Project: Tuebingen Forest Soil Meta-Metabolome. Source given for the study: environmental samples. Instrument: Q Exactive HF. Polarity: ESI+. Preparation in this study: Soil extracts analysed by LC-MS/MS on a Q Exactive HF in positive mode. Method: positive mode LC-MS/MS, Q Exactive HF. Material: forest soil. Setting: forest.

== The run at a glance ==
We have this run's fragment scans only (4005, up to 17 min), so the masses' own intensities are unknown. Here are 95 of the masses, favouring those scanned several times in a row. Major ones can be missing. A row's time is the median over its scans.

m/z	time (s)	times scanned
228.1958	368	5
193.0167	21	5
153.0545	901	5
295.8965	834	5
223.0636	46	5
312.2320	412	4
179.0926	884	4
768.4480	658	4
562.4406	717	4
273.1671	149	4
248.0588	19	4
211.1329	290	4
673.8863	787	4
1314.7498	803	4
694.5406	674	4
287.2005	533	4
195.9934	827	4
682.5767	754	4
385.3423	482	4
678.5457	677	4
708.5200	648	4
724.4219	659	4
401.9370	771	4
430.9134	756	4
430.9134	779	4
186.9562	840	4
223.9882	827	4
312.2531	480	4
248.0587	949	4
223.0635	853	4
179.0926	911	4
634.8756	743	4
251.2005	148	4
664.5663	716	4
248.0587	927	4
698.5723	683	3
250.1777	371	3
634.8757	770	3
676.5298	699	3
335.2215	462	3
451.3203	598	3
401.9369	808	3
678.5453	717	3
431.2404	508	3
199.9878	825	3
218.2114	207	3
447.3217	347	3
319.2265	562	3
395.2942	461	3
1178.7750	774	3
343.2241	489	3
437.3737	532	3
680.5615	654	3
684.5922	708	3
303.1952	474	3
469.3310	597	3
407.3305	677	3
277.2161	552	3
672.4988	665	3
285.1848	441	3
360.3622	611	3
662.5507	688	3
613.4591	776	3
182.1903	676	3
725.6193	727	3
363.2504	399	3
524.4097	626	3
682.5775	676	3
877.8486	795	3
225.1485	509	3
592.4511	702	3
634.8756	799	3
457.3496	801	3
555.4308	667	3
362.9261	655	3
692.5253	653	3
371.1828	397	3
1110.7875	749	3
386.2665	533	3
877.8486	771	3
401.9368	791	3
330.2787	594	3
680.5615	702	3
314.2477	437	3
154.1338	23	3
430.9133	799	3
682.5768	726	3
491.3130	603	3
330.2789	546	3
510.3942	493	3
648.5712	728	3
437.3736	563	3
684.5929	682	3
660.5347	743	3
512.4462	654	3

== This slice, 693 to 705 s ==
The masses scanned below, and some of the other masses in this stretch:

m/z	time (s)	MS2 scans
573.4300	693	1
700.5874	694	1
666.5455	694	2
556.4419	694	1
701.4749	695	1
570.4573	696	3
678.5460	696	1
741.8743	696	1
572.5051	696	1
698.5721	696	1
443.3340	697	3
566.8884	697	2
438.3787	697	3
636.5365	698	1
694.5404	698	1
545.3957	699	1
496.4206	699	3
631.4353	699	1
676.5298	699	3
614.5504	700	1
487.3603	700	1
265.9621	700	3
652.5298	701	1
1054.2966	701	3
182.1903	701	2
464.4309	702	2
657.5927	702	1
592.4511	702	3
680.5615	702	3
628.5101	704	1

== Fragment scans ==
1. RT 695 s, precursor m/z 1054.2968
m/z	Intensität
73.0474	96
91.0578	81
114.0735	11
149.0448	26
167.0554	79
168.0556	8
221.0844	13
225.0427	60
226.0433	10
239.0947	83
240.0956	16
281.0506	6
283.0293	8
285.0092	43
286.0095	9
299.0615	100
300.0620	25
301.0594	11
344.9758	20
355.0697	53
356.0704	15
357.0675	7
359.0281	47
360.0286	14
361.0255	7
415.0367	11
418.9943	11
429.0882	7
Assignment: Reads as siloxane background ion.

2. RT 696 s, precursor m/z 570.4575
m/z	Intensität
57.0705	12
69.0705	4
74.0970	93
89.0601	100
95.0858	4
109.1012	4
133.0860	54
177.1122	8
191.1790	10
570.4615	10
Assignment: Best ion formula, uncertain: C29H64NO9+. Likely class: Organooxygen compounds.
Annotated peaks:
57.0705 = C4H9+
69.0705 = C5H9+
89.0601 = C4H9O2+
95.0858 = C7H11+
109.1012 = C8H13+
177.1122 = C8H17O4+
191.1790 = C14H23+
570.4615 = C29H64NO9+ (precursor)

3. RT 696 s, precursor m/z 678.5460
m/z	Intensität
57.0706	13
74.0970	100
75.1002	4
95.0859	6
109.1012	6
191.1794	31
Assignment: Small ions: 109.1012 C8H13+, 95.0859 C7H11+.

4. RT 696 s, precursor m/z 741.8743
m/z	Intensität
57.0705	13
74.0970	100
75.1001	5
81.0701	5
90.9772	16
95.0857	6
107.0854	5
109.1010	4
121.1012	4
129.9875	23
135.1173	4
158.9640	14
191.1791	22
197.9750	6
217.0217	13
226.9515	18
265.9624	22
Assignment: Small ions: 95.0857 C7H11+, 81.0701 C6H9+.

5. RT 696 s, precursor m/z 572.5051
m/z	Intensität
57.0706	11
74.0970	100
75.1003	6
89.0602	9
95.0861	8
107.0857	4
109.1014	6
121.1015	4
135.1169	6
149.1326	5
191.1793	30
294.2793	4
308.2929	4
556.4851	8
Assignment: Small ions: 109.1014 C8H13+, 95.0861 C7H11+, 89.0602 C4H9O2+.

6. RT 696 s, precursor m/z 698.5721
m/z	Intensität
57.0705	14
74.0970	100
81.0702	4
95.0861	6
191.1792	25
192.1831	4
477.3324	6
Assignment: Formula candidates: C44H76NO5+ 0.67. If C44H76NO5+: fragments: 191.1792 C14H23+, 95.0861 C7H11+, 81.0702 C6H9+, 57.0705 C4H9+.

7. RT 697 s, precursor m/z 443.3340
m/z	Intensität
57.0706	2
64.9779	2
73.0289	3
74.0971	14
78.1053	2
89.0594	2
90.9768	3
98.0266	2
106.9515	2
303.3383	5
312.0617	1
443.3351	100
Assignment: Composition C23H48NaO6+; not identified further. Another ion of the same compound would help confirm this.

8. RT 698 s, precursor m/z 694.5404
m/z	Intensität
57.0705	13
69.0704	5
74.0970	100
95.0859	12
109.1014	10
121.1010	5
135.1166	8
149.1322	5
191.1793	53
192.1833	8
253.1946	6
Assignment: Best ion formula, uncertain: C44H72NO5+.
Annotated peaks:
57.0705 = C4H9+
69.0704 = C5H9+
74.0970 = C4H12N+
95.0859 = C7H11+
109.1014 = C8H13+
149.1322 = C11H17+
191.1793 = C14H23+
253.1946 = C19H25+

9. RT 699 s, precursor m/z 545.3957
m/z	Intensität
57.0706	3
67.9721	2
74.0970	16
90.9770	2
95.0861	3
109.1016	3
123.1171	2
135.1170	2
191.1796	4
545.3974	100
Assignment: Small ions: 123.1171 C9H15+, 109.1016 C8H13+, 95.0861 C7H11+.

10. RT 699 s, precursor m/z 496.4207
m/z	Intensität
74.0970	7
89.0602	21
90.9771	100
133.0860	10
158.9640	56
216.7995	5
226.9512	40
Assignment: Best ion formula, uncertain: C26H58NO7+. Much of the strong signal is not assigned to this ion.

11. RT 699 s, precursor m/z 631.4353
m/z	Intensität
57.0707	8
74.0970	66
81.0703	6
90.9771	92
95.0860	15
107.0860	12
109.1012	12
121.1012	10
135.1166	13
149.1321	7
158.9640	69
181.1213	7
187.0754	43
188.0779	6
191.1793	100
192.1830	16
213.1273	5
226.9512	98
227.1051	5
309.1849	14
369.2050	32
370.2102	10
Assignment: Best ion formula, uncertain: C41H59O5+. Much of the strong signal is not assigned to this ion.

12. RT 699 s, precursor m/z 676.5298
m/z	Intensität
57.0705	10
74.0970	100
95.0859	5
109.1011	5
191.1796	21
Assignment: Best ion formula, uncertain: C44H70NO4+.
Annotated peaks:
57.0705 = C4H9+
95.0859 = C7H11+
109.1011 = C8H13+
191.1796 = C14H23+

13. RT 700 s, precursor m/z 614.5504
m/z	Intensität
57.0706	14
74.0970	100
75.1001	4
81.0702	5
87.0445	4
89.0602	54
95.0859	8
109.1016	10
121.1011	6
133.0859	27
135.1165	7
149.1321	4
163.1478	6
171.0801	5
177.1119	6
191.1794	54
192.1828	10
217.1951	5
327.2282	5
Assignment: Best ion formula, uncertain: C40H72NO3+.
Annotated peaks:
57.0706 = C4H9+
81.0702 = C6H9+
87.0445 = C4H7O2+
95.0859 = C7H11+
109.1016 = C8H13+
149.1321 = C11H17+
163.1478 = C12H19+
171.0801 = C12H11O+
191.1794 = C14H23+
217.1951 = C16H25+

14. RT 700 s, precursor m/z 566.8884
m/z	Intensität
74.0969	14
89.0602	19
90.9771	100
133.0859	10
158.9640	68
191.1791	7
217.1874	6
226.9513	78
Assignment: Reads as salt cluster ion.

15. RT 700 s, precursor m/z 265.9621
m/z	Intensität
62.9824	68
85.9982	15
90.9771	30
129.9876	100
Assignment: Reads as inorganic or metal-containing ion.

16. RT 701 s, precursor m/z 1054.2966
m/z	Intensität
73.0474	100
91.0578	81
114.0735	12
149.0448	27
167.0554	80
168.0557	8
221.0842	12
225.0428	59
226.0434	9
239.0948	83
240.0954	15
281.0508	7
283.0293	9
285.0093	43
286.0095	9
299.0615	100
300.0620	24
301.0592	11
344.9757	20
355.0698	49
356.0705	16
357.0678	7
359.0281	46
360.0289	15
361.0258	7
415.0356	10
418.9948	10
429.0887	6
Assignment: Reads as siloxane background ion.

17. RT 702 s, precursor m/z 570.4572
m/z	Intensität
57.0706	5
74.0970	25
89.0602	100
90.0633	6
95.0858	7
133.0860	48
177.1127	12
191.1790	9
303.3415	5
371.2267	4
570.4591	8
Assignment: Best ion formula, uncertain: C29H64NO9+. Likely class: Organooxygen compounds.
Annotated peaks:
57.0706 = C4H9+
89.0602 = C4H9O2+
95.0858 = C7H11+
177.1127 = C8H17O4+
191.1790 = C14H23+
570.4591 = C29H64NO9+ (precursor)

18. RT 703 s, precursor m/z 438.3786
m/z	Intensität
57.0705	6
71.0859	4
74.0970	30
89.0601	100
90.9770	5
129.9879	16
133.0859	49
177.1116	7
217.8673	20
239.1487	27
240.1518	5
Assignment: Composition C23H52NO6+; not identified further. Likely class: Organooxygen compounds.
Annotated peaks:
57.0705 = C4H9+
71.0859 = C5H11+
239.1487 = C10H23O6+

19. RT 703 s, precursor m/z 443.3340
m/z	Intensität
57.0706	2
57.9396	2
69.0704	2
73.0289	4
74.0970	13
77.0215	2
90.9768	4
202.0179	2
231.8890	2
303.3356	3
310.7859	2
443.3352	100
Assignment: Composition C23H48NaO6+; not identified further. Another ion of the same compound would help confirm this.

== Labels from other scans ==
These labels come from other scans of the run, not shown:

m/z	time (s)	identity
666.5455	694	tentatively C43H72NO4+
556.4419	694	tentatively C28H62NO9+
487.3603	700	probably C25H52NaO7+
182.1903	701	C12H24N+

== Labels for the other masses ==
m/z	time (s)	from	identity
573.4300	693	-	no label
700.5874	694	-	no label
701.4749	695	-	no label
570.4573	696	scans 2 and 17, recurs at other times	tentatively C29H64NO9+ (perhaps background, or a peak's tail)
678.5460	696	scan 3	no label
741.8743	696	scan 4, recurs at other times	no label (perhaps background, or a peak's tail)
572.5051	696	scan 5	no label
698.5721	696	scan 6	no label
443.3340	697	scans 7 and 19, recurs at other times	probably C23H48NaO6+ (perhaps background, or a peak's tail)
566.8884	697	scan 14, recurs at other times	probably a salt cluster ion (perhaps background, or a peak's tail)
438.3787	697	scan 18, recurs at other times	C23H52NO6+ (perhaps background, or a peak's tail)
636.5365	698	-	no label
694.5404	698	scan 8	tentatively C44H72NO5+
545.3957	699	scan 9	no label
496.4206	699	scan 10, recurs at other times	tentatively C26H58NO7+ (the spectrum may be mixed) (perhaps background, or a peak's tail)
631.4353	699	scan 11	tentatively C41H59O5+ (the spectrum may be mixed)
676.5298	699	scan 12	tentatively C44H70NO4+
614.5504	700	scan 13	tentatively C40H72NO3+
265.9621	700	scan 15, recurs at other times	probably an inorganic or metal-containing ion (perhaps background, or a peak's tail)
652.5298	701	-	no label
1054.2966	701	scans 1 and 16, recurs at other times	probably a siloxane background ion (perhaps background, or a peak's tail)
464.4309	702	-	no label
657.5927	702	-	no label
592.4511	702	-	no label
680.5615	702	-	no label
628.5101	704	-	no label